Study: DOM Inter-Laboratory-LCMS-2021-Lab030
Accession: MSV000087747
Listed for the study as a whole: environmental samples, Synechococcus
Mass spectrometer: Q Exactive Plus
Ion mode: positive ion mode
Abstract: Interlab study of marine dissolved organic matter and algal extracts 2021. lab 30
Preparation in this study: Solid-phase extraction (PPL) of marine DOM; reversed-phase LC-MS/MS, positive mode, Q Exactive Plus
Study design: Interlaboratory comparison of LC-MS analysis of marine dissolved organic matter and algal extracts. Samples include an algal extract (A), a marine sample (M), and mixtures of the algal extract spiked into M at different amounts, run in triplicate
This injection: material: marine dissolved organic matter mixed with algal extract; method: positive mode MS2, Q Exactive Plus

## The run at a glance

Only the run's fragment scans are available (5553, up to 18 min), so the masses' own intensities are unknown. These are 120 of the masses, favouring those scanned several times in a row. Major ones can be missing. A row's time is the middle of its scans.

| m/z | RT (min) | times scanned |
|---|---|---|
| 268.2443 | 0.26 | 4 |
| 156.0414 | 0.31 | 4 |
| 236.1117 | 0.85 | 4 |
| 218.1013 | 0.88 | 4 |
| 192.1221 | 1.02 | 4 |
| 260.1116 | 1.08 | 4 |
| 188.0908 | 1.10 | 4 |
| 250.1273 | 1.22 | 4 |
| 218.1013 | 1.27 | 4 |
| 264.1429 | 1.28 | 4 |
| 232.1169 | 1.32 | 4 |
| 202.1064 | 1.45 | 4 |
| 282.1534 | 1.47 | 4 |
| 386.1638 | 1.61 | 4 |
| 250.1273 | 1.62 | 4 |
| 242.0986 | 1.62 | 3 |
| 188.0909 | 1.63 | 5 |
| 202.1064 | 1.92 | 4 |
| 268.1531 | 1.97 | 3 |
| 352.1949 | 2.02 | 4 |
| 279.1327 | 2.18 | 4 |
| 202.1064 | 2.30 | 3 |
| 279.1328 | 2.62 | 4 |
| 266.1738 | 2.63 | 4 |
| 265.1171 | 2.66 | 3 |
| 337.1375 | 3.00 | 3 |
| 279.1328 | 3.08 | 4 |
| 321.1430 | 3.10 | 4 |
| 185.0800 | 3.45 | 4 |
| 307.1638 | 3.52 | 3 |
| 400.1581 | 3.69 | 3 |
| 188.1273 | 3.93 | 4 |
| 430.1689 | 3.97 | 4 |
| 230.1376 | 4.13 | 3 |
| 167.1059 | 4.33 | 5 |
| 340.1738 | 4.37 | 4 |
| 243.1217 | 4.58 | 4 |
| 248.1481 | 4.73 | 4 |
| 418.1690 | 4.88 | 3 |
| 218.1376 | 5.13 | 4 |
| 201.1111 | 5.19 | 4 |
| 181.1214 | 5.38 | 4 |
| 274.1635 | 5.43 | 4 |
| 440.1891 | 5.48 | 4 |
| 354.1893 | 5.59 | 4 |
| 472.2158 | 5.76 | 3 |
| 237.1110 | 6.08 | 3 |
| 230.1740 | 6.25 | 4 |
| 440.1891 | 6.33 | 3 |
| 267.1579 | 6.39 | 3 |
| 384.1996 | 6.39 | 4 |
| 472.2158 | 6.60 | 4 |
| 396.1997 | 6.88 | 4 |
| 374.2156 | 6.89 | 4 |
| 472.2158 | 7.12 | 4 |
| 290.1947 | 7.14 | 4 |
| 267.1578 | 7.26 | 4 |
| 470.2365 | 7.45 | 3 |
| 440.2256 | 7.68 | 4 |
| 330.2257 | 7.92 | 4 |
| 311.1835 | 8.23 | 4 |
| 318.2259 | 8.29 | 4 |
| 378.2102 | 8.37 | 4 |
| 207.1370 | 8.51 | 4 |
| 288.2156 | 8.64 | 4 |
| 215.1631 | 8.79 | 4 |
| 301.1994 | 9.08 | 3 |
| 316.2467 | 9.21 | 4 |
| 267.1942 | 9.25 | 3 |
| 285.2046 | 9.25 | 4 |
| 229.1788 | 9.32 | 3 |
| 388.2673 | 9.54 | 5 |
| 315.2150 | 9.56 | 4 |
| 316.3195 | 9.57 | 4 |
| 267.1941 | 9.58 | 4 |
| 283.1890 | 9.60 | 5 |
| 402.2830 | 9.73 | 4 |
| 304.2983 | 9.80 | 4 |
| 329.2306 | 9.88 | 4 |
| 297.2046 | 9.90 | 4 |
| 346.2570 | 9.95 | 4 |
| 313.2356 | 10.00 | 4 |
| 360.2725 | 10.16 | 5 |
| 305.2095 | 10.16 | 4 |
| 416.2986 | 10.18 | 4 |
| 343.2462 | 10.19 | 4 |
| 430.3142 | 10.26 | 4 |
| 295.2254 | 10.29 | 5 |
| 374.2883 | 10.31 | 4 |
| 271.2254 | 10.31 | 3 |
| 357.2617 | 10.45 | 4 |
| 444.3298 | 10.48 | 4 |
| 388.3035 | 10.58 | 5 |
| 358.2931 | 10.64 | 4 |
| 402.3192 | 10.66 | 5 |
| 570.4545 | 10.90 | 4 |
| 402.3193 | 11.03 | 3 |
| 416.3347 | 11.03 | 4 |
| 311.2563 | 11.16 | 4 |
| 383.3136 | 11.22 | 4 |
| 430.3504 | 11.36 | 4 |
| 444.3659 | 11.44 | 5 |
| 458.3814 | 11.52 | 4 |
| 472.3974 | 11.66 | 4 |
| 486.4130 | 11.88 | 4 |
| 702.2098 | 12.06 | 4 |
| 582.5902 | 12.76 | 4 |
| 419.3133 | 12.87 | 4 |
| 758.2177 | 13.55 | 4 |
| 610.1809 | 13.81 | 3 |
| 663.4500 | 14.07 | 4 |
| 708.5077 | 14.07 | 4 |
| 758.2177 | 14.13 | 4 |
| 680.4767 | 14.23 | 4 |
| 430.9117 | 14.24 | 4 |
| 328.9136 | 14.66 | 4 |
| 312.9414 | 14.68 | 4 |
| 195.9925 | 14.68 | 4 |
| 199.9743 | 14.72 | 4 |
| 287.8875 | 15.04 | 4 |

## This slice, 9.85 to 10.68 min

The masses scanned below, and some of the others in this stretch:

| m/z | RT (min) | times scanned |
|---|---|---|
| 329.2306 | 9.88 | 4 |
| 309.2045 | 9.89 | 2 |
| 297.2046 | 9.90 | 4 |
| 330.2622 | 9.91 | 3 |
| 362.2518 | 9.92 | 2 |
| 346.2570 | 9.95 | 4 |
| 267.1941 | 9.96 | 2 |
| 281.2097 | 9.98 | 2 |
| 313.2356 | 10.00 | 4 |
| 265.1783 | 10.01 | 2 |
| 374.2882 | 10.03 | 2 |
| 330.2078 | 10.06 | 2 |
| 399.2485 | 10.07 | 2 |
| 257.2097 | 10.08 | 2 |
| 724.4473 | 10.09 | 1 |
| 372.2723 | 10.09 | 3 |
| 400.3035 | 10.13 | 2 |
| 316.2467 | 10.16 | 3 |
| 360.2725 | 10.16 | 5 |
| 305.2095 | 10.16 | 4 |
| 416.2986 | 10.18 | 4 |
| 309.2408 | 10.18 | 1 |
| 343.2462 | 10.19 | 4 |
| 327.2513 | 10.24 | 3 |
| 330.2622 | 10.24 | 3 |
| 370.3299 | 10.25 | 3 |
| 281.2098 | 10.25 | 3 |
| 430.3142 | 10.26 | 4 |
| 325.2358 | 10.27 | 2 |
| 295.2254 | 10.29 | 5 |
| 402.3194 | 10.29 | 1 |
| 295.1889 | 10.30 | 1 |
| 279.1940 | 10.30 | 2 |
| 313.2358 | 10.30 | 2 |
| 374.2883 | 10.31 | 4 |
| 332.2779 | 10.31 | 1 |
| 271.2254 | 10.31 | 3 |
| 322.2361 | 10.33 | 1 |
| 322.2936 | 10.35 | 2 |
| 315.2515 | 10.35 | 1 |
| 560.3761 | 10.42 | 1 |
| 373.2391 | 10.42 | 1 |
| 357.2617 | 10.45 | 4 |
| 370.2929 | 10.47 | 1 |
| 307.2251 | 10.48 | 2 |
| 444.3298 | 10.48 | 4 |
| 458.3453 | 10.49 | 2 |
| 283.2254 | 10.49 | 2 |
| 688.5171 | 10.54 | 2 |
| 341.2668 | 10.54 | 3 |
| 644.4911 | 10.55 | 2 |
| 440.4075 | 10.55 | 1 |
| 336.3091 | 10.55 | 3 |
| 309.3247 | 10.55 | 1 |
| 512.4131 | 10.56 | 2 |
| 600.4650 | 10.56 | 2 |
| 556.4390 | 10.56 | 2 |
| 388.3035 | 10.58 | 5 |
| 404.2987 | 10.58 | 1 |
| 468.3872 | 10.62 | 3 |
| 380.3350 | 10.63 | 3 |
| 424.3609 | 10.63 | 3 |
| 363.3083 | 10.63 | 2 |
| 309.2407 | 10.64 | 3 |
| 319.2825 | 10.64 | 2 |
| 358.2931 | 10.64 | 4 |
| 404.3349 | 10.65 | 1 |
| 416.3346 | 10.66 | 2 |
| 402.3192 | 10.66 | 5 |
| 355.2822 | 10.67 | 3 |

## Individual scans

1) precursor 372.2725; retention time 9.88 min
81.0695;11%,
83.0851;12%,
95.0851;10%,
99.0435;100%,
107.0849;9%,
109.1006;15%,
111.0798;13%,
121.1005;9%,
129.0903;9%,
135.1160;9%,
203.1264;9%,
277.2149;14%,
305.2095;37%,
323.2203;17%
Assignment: C20H38NO5+; most likely C20H34O5 as [M+NH4]+. No structure assigned. Confidence 0.83.
Peaks: m/z 81.0695 C6H9+; m/z 83.0851 C6H11+; m/z 95.0851 C7H11+; m/z 99.0435 C5H7O2+; m/z 107.0849 C8H11+; m/z 109.1006 C8H13+; m/z 111.0798 C7H11O+; m/z 121.1005 C9H13+; m/z 129.0903 C7H13O2+; m/z 135.1160 C10H15+; m/z 203.1264 C10H19O4+; m/z 277.2149 C18H29O2+; m/z 305.2095 C19H29O3+; m/z 323.2203 C19H31O4+

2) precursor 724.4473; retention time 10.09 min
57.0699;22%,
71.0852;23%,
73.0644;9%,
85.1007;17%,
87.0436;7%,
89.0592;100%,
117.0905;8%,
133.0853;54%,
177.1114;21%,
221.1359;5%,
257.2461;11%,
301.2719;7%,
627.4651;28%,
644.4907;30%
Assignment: Tentatively CCCCCCCCCCCCOCCOCCOCCOCCOCCOCCOCCOCCOCCOCCOS(=O)(=O)O or a related isomer (C32H66O14S, [M+NH4]+). Confidence 0.64. Likely class: Organic sulfuric acids and derivatives.
Peaks: m/z 57.0699 C4H9+; m/z 71.0852 C5H11+; m/z 73.0644 C4H9O+; m/z 85.1007 C6H13+; m/z 87.0436 C4H7O2+; m/z 89.0592 C4H9O2+; m/z 117.0905 C6H13O2+; m/z 133.0853 C6H13O3+; m/z 177.1114 C8H17O4+; m/z 257.2461 C16H33O2+; m/z 301.2719 C18H37O3+; m/z 627.4651 C32H67O11+

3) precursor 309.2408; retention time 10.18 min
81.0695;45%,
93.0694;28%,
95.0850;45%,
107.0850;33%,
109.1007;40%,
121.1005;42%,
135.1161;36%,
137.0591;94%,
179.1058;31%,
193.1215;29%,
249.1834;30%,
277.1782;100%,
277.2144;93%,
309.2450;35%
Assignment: Composition C19H33O3+; not identified further. Confidence 1.00.
Peaks: m/z 81.0695 C6H9+; m/z 93.0694 C7H9+; m/z 95.0850 C7H11+; m/z 107.0850 C8H11+; m/z 109.1007 C8H13+; m/z 121.1005 C9H13+; m/z 135.1161 C10H15+; m/z 137.0591 C8H9O2+; m/z 179.1058 C11H15O2+; m/z 193.1215 C12H17O2+; m/z 249.1834 C16H25O2+; m/z 277.2144 C18H29O2+

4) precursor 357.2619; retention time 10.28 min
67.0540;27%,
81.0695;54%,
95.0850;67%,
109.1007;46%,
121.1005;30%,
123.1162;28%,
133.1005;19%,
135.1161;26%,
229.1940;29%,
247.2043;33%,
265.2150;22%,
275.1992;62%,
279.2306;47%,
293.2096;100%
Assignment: C20H37O5+; most likely C20H36O5 as [M+H]+. No structure assigned. Confidence 0.95.
Peaks: m/z 67.0540 C5H7+; m/z 81.0695 C6H9+; m/z 95.0850 C7H11+; m/z 109.1007 C8H13+; m/z 121.1005 C9H13+; m/z 123.1162 C9H15+; m/z 133.1005 C10H13+; m/z 135.1161 C10H15+; m/z 229.1940 C17H25+; m/z 247.2043 C17H27O+; m/z 265.2150 C17H29O2+; m/z 275.1992 C18H27O2+; m/z 279.2306 C18H31O2+; m/z 293.2096 C18H29O3+

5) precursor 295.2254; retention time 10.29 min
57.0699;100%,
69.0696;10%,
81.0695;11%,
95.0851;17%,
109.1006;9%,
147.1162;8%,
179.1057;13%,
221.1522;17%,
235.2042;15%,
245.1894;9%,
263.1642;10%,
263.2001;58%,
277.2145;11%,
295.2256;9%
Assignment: Composition C18H31O3+; not identified further. Confidence 1.00.
Peaks: m/z 57.0699 C4H9+; m/z 69.0696 C5H9+; m/z 81.0695 C6H9+; m/z 95.0851 C7H11+; m/z 109.1006 C8H13+; m/z 147.1162 C11H15+; m/z 179.1057 C11H15O2+; m/z 221.1522 C14H21O2+; m/z 235.2042 C16H27O+; m/z 245.1894 C17H25O+; m/z 263.2001 C17H27O2+; m/z 277.2145 C18H29O2+; m/z 295.2256 C18H31O3+ (precursor)

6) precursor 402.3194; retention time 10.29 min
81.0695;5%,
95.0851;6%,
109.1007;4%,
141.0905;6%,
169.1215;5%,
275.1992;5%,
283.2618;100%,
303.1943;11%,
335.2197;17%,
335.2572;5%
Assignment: C22H44NO5+; most likely C22H40O5 as [M+NH4]+. No structure assigned. Confidence 0.96.
Peaks: m/z 81.0695 C6H9+; m/z 95.0851 C7H11+; m/z 109.1007 C8H13+; m/z 141.0905 C8H13O2+; m/z 169.1215 C10H17O2+; m/z 283.2618 C18H35O2+; m/z 335.2572 C21H35O3+

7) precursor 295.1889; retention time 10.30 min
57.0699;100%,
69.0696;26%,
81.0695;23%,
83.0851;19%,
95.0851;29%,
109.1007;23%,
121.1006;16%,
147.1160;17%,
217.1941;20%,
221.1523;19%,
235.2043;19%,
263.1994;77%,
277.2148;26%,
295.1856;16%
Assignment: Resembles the [M+H]+ spectrum of Acaranoic acid (CCCCCCCCCCC1CC(C(=O)O)C(C)C(=O)O1, m/z 299.2217); the precursor differs by -H4. Likely C17H26O4, observed as [M+H]+. The link is tentative.
Peaks: m/z 57.0699 C4H9+; m/z 69.0696 C5H9+; m/z 81.0695 C6H9+; m/z 83.0851 C6H11+; m/z 95.0851 C7H11+; m/z 109.1007 C8H13+; m/z 121.1006 C9H13+; m/z 147.1160 C11H15+; m/z 217.1941 C16H25+; m/z 295.1856 C17H27O4+ (precursor)

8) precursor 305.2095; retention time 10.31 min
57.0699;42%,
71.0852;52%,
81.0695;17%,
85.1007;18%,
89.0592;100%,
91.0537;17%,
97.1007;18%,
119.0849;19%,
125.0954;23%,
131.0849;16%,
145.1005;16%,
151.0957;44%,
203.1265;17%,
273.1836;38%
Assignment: Composition C19H29O3+; not identified further. Confidence 1.00.
Peaks: m/z 57.0699 C4H9+; m/z 71.0852 C5H11+; m/z 81.0695 C6H9+; m/z 85.1007 C6H13+; m/z 91.0537 C7H7+; m/z 97.1007 C7H13+; m/z 119.0849 C9H11+; m/z 125.0954 C8H13O+; m/z 131.0849 C10H11+; m/z 145.1005 C11H13+; m/z 273.1836 C18H25O2+

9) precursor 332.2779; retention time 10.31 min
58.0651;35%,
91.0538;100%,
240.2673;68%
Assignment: Composition C18H38NO4+; not identified further. This scan alone may not settle the call. Confidence 0.97.
Peaks: m/z 91.0538 C7H7+; m/z 240.2673 C16H34N+

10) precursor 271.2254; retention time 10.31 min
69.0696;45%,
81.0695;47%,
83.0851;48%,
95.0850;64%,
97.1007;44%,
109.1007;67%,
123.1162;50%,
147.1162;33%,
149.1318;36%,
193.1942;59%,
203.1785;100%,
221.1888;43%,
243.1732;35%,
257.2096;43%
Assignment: C16H31O3+; most likely C16H30O3 as [M+H]+. No structure assigned. Confidence 0.95.
Peaks: m/z 69.0696 C5H9+; m/z 81.0695 C6H9+; m/z 83.0851 C6H11+; m/z 95.0850 C7H11+; m/z 97.1007 C7H13+; m/z 109.1007 C8H13+; m/z 123.1162 C9H15+; m/z 147.1162 C11H15+; m/z 149.1318 C11H17+; m/z 193.1942 C14H25+; m/z 203.1785 C15H23+; m/z 221.1888 C15H25O+; m/z 257.2096 C15H29O3+

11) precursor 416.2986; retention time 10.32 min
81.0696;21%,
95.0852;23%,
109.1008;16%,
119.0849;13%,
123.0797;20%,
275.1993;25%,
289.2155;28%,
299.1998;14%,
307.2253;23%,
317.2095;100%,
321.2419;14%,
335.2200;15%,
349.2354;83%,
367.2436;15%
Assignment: C22H42NO6+; most likely C22H38O6 as [M+NH4]+. No structure assigned. Confidence 0.96.
Peaks: m/z 81.0696 C6H9+; m/z 95.0852 C7H11+; m/z 109.1008 C8H13+; m/z 119.0849 C9H11+; m/z 123.0797 C8H11O+; m/z 289.2155 C19H29O2+; m/z 299.1998 C20H27O2+; m/z 307.2253 C19H31O3+; m/z 317.2095 C20H29O3+; m/z 335.2200 C20H31O4+; m/z 349.2354 C21H33O4+

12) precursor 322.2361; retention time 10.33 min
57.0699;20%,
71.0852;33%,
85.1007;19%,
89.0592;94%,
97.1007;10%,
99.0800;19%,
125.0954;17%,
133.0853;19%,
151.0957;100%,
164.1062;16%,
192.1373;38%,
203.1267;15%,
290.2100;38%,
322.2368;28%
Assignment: C19H32NO3+; most likely C19H31NO3 as [M+H]+. No structure assigned. Confidence 0.97. Likely class: Organooxygen compounds.
Peaks: m/z 57.0699 C4H9+; m/z 71.0852 C5H11+; m/z 85.1007 C6H13+; m/z 97.1007 C7H13+; m/z 99.0800 C6H11O+; m/z 125.0954 C8H13O+; m/z 164.1062 C10H14NO+; m/z 192.1373 C12H18NO+; m/z 290.2100 C18H28NO2+; m/z 322.2368 C19H32NO3+ (precursor)

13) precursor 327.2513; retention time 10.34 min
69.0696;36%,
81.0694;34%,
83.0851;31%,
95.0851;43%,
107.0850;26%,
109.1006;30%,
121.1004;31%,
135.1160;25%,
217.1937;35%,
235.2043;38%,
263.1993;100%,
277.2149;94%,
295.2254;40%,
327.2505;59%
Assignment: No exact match. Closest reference: FA 18:1;O methyl ester ([M+H-H2O]+ 295.2632), shifted by +31.9898 (+O2). Ion formula C19H35O4+. The formula is firmer than the structure.
Peaks: m/z 69.0696 C5H9+; m/z 81.0694 C6H9+; m/z 83.0851 C6H11+; m/z 95.0851 C7H11+; m/z 107.0850 C8H11+; m/z 109.1006 C8H13+; m/z 121.1004 C9H13+; m/z 135.1160 C10H15+; m/z 277.2149 C18H29O2+; m/z 295.2254 C18H31O3+; m/z 327.2505 C19H35O4+ (precursor)

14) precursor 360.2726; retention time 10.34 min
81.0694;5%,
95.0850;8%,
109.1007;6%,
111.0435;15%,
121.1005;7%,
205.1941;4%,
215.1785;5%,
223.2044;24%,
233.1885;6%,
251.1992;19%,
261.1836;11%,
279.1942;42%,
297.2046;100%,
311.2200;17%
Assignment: C19H38NO5+; most likely C19H34O5 as [M+NH4]+. No structure assigned. Confidence 0.96.
Peaks: m/z 81.0694 C6H9+; m/z 95.0850 C7H11+; m/z 109.1007 C8H13+; m/z 111.0435 C6H7O2+; m/z 121.1005 C9H13+; m/z 215.1785 C16H23+; m/z 223.2044 C15H27O+; m/z 233.1885 C16H25O+; m/z 251.1992 C16H27O2+; m/z 261.1836 C17H25O2+; m/z 279.1942 C17H27O3+; m/z 297.2046 C17H29O4+; m/z 311.2200 C18H31O4+

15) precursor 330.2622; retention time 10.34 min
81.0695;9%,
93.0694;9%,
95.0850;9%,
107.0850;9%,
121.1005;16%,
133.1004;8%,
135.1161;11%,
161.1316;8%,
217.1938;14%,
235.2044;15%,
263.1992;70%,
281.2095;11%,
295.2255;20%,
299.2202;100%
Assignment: C18H36NO4+; most likely C18H32O4 as [M+NH4]+. No structure assigned. Confidence 0.97.
Peaks: m/z 81.0695 C6H9+; m/z 93.0694 C7H9+; m/z 95.0850 C7H11+; m/z 107.0850 C8H11+; m/z 121.1005 C9H13+; m/z 133.1004 C10H13+; m/z 135.1161 C10H15+; m/z 161.1316 C12H17+; m/z 217.1938 C16H25+; m/z 235.2044 C16H27O+; m/z 263.1992 C17H27O2+; m/z 281.2095 C17H29O3+; m/z 295.2255 C18H31O3+; m/z 299.2202 C17H31O4+

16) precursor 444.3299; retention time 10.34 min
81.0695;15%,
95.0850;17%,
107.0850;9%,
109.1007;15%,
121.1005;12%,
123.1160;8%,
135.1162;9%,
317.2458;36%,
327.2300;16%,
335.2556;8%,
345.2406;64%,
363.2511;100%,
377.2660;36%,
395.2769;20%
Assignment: C24H46NO6+; most likely C24H42O6 as [M+NH4]+. No structure assigned. Confidence 0.99.
Peaks: m/z 81.0695 C6H9+; m/z 95.0850 C7H11+; m/z 107.0850 C8H11+; m/z 109.1007 C8H13+; m/z 121.1005 C9H13+; m/z 123.1160 C9H15+; m/z 135.1162 C10H15+; m/z 317.2458 C21H33O2+; m/z 327.2300 C22H31O2+; m/z 335.2556 C21H35O3+; m/z 345.2406 C22H33O3+; m/z 363.2511 C22H35O4+; m/z 377.2660 C23H37O4+; m/z 395.2769 C23H39O5+

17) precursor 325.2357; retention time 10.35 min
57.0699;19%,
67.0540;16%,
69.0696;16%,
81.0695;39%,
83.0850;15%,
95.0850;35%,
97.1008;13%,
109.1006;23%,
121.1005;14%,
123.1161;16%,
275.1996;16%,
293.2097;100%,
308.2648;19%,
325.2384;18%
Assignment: Composition C19H33O4+; not identified further. Confidence 1.00.
Peaks: m/z 57.0699 C4H9+; m/z 67.0540 C5H7+; m/z 69.0696 C5H9+; m/z 81.0695 C6H9+; m/z 83.0850 C6H11+; m/z 95.0850 C7H11+; m/z 97.1008 C7H13+; m/z 109.1006 C8H13+; m/z 121.1005 C9H13+; m/z 123.1161 C9H15+; m/z 275.1996 C18H27O2+; m/z 293.2097 C18H29O3+; m/z 325.2384 C19H33O4+ (precursor)

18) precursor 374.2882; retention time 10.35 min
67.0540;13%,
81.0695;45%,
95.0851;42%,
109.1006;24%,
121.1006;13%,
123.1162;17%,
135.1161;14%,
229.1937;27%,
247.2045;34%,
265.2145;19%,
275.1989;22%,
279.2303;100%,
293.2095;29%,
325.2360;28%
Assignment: C20H40NO5+; most likely C20H36O5 as [M+NH4]+. No structure assigned. Confidence 0.99.
Peaks: m/z 67.0540 C5H7+; m/z 81.0695 C6H9+; m/z 95.0851 C7H11+; m/z 109.1006 C8H13+; m/z 121.1006 C9H13+; m/z 123.1162 C9H15+; m/z 135.1161 C10H15+; m/z 229.1937 C17H25+; m/z 247.2045 C17H27O+; m/z 265.2145 C17H29O2+; m/z 275.1989 C18H27O2+; m/z 279.2303 C18H31O2+; m/z 293.2095 C18H29O3+; m/z 325.2360 C19H33O4+

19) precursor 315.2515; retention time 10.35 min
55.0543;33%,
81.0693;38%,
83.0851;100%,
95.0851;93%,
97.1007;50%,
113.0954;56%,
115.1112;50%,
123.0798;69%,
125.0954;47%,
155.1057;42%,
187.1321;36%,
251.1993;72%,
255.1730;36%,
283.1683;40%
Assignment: C18H35O4+; most likely C18H34O4 as [M+H]+. No structure assigned. Confidence 0.87.
Peaks: m/z 55.0543 C4H7+; m/z 81.0693 C6H9+; m/z 83.0851 C6H11+; m/z 95.0851 C7H11+; m/z 97.1007 C7H13+; m/z 113.0954 C7H13O+; m/z 115.1112 C7H15O+; m/z 123.0798 C8H11O+; m/z 125.0954 C8H13O+; m/z 155.1057 C9H15O2+; m/z 187.1321 C10H19O3+; m/z 251.1993 C16H27O2+

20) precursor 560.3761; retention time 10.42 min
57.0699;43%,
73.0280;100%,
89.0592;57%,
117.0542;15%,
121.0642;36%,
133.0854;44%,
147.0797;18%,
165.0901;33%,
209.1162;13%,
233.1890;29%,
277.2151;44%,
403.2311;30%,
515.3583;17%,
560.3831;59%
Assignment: Candidate ion formulas, none certain: C29H54NO9+, score 0.74. Under C29H54NO9+: fragment formulas: 403.2311 C20H35O8+, 277.2151 C18H29O2+, 233.1890 C16H25O+, 209.1162 C12H17O3+, 165.0901 C10H13O2+, 147.0797 C10H11O+, 133.0854 C6H13O3+, 121.0642 C8H9O+, 117.0542 C5H9O3+, 89.0592 C4H9O2+, 73.0280 C3H5O2+, 57.0699 C4H9+.

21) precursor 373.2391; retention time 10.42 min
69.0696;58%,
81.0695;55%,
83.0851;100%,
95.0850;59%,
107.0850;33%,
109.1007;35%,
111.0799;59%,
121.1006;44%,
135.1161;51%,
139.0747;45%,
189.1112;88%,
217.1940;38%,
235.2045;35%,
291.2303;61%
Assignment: Tentative composition C20H37O4S+. Confidence 0.53.
Peaks: m/z 69.0696 C5H9+; m/z 81.0695 C6H9+; m/z 83.0851 C6H11+; m/z 95.0850 C7H11+; m/z 107.0850 C8H11+; m/z 109.1007 C8H13+; m/z 111.0799 C7H11O+; m/z 121.1006 C9H13+; m/z 135.1161 C10H15+; m/z 139.0747 C8H11O2+; m/z 189.1112 C9H17O4+; m/z 217.1940 C16H25+; m/z 235.2045 C16H27O+; m/z 291.2303 C19H31O2+

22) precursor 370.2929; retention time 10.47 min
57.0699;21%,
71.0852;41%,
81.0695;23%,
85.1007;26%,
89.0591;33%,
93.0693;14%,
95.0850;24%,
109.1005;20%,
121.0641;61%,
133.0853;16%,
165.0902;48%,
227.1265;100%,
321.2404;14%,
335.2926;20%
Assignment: By mass alone: 165.0902 C10H13O2+, 133.0853 C6H13O3+, 121.0641 C8H9O+, 109.1005 C8H13+, 95.0850 C7H11+, 93.0693 C7H9+, 89.0591 C4H9O2+, 85.1007 C6H13+, 81.0695 C6H9+, 71.0852 C5H11+, 57.0699 C4H9+. Possible markers: 133.0853 (polyethylene glycol unit), 89.0591 (polyethylene glycol unit). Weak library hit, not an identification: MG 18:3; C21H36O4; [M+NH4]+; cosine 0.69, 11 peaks.

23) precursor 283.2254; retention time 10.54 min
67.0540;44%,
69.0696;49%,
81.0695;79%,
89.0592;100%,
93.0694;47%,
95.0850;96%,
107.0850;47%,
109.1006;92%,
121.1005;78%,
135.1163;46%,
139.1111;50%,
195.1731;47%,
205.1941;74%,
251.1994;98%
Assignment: C17H31O3+; most likely C17H30O3 as [M+H]+. No structure assigned. Confidence 0.89.
Peaks: m/z 67.0540 C5H7+; m/z 69.0696 C5H9+; m/z 81.0695 C6H9+; m/z 93.0694 C7H9+; m/z 95.0850 C7H11+; m/z 107.0850 C8H11+; m/z 109.1006 C8H13+; m/z 121.1005 C9H13+; m/z 135.1163 C10H15+; m/z 139.1111 C9H15O+; m/z 195.1731 C13H23O+; m/z 205.1941 C15H25+; m/z 251.1994 C16H27O2+

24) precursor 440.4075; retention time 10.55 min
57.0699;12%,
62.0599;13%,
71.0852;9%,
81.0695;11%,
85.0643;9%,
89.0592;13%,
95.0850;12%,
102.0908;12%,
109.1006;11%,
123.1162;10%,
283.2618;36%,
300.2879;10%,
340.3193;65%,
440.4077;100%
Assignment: Tentative composition C27H54NO3+. Confidence 0.57.
Peaks: m/z 57.0699 C4H9+; m/z 62.0599 C2H8NO+; m/z 71.0852 C5H11+; m/z 81.0695 C6H9+; m/z 85.0643 C5H9O+; m/z 95.0850 C7H11+; m/z 102.0908 C5H12NO+; m/z 109.1006 C8H13+; m/z 123.1162 C9H15+; m/z 283.2618 C18H35O2+; m/z 300.2879 C18H38NO2+; m/z 340.3193 C21H42NO2+; m/z 440.4077 C27H54NO3+ (precursor)

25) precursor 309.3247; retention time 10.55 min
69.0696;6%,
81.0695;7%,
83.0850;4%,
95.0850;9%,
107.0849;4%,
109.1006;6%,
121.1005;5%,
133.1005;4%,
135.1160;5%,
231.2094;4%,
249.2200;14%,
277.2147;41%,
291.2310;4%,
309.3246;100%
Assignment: By mass alone: 109.1006 C8H13+, 107.0849 C8H11+, 95.0850 C7H11+, 83.0850 C6H11+, 81.0695 C6H9+, 69.0696 C5H9+.

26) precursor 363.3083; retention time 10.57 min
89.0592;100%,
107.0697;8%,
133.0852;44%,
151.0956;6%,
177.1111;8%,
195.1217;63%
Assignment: Tentatively 3,6,9,12-Tetraoxatetracosan-1-ol, CCCCCCCCCCCCOCCOCCOCCOCCO or a related isomer (C20H42O5, [M+H]+). Confidence 0.50. Likely class: Organooxygen compounds.
Peaks: m/z 107.0697 C4H11O3+; m/z 151.0956 C6H15O4+; m/z 195.1217 C8H19O5+

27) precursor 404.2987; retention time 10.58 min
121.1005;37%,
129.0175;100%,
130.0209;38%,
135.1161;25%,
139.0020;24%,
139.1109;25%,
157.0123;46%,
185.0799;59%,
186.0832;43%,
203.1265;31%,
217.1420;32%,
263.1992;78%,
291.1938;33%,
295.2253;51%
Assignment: C21H42NO6+; most likely C21H38O6 as [M+NH4]+. No structure assigned. This scan alone may not settle the call. Confidence 0.83.
Peaks: m/z 121.1005 C9H13+; m/z 129.0175 C5H5O4+; m/z 135.1161 C10H15+; m/z 139.1109 C9H15O+; m/z 157.0123 C6H5O5+; m/z 185.0799 C9H13O4+; m/z 203.1265 C10H19O4+; m/z 217.1420 C11H21O4+; m/z 291.1938 C18H27O3+; m/z 295.2253 C18H31O3+

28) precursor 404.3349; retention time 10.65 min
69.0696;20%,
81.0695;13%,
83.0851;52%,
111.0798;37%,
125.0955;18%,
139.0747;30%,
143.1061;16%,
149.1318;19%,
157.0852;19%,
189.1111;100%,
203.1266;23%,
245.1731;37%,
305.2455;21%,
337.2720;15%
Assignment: Tentatively 3,6,9,12-Tetraoxatetracosan-1-ol, CCCCCCCCCCCCOCCOCCOCCOCCO or a related isomer (C20H42O5, [M+CH3CN+H]+). Another ion of the same compound would help confirm this. Confidence 0.50.
Peaks: m/z 69.0696 C5H9+; m/z 81.0695 C6H9+; m/z 83.0851 C6H11+; m/z 111.0798 C7H11O+; m/z 125.0955 C8H13O+; m/z 139.0747 C8H11O2+; m/z 143.1061 C8H15O2+; m/z 149.1318 C11H17+; m/z 157.0852 C8H13O3+; m/z 189.1111 C9H17O4+; m/z 203.1266 C10H19O4+; m/z 245.1731 C13H25O4+; m/z 305.2455 C20H33O2+; m/z 337.2720 C21H37O3+

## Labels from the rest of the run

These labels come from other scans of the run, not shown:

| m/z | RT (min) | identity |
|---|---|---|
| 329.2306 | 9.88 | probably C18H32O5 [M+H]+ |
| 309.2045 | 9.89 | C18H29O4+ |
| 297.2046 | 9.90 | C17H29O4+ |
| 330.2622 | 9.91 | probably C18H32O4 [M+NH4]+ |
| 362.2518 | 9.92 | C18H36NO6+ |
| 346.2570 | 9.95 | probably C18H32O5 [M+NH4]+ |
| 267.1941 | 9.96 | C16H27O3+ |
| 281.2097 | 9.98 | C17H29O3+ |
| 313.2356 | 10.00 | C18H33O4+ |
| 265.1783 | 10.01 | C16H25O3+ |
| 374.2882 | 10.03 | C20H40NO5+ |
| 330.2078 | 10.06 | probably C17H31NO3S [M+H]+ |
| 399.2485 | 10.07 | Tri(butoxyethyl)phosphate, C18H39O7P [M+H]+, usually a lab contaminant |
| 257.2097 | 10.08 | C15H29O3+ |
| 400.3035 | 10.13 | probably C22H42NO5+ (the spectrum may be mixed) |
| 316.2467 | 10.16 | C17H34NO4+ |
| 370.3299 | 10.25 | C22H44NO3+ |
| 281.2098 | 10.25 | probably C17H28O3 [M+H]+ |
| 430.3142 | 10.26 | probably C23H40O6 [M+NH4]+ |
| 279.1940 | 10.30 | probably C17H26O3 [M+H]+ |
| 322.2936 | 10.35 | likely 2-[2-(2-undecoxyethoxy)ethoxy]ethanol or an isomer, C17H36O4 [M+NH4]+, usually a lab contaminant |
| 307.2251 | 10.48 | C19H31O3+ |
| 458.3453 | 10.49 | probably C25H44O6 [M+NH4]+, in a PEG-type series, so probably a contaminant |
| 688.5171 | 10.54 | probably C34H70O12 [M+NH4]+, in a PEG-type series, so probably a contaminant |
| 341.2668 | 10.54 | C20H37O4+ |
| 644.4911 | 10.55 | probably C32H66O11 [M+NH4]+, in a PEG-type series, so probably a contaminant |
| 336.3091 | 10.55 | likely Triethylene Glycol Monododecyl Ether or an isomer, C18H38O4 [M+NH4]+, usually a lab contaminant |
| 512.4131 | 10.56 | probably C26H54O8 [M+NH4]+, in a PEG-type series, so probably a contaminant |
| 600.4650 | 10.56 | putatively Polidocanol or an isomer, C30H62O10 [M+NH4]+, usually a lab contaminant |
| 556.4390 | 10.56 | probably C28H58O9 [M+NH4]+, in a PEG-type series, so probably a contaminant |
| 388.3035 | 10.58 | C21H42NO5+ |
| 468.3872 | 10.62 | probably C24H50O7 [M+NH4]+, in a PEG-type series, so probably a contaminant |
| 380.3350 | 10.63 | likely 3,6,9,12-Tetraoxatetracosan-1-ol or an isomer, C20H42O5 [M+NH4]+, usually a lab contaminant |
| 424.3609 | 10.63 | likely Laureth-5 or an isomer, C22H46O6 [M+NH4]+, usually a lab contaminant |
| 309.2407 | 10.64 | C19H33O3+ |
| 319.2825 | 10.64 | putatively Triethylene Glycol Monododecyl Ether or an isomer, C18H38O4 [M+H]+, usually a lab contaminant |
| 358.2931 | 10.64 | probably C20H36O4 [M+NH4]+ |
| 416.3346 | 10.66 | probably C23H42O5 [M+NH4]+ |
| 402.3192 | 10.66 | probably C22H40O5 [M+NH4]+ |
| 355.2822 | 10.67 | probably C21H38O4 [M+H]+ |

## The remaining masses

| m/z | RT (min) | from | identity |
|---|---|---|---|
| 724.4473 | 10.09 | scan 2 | tentatively CCCCCCCCCCCCOCCOCCOCCOCCOCCOCCOCCOCCOCCOCCOS(=O)(=O)O or an isomer, C32H66O14S [M+NH4]+, usually a lab contaminant |
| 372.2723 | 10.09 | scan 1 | probably C20H34O5 [M+NH4]+ |
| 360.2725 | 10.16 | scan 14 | probably C19H34O5 [M+NH4]+ |
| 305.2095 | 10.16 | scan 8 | C19H29O3+ |
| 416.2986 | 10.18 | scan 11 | probably C22H38O6 [M+NH4]+ |
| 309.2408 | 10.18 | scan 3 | C19H33O3+ |
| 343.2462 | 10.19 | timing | probably [M+H]+ of the molecule that gives 360.2725 (C19H34O5) |
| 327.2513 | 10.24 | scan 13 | C19H35O4+ |
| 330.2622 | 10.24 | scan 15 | probably C18H32O4 [M+NH4]+ |
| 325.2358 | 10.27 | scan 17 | C19H33O4+ |
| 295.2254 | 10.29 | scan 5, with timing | probably [M+H-H2O]+ of the molecule that gives 330.2622 (C18H32O4) |
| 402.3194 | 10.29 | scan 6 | probably C22H40O5 [M+NH4]+ |
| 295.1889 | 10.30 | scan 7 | probably C17H26O4 [M+H]+ |
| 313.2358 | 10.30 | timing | probably [M+H]+ of the molecule that gives 330.2622 (C18H32O4) |
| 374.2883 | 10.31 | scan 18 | probably C20H36O5 [M+NH4]+ |
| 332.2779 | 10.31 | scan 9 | probably C18H38NO4+ |
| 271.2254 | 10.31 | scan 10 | probably C16H30O3 [M+H]+ |
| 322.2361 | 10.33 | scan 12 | probably C19H31NO3 [M+H]+ |
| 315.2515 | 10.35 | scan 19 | probably C18H34O4 [M+H]+ |
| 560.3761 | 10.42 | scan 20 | unknown |
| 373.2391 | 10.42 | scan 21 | tentatively C20H37O4S+ |
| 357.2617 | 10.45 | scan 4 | probably C20H36O5 [M+H]+ |
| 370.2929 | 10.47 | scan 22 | unknown |
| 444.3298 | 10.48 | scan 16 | probably C24H42O6 [M+NH4]+ |
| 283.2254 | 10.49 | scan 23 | probably C17H30O3 [M+H]+ |
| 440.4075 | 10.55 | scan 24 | tentatively C27H54NO3+ |
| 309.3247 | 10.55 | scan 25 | unknown |
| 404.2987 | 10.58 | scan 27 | probably C21H38O6 [M+NH4]+ |
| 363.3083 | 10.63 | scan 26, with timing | probably [M+H]+ of the molecule that gives 380.3350 (likely 3,6,9,12-Tetraoxatetracosan-1-ol or an isomer), usually a lab contaminant |
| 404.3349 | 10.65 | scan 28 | tentatively 3,6,9,12-Tetraoxatetracosan-1-ol or an isomer, C20H42O5 [M+CH3CN+H]+, usually a lab contaminant |

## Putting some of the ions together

- At 10.16 min, 2 masses probably come from one molecule, C19H34O5: 360.2725 [M+NH4]+ and 343.2462 [M+H]+.
- At 10.24 min, 3 masses probably come from one molecule, C18H32O4: 330.2622 [M+NH4]+, 313.2358 [M+H]+ and 295.2254 [M+H-H2O]+.
- At 10.63 min, 2 masses probably come from one molecule, likely 3,6,9,12-Tetraoxatetracosan-1-ol or an isomer (C20H42O5), usually a lab contaminant: 380.3350 [M+NH4]+ and 363.3083 [M+H]+.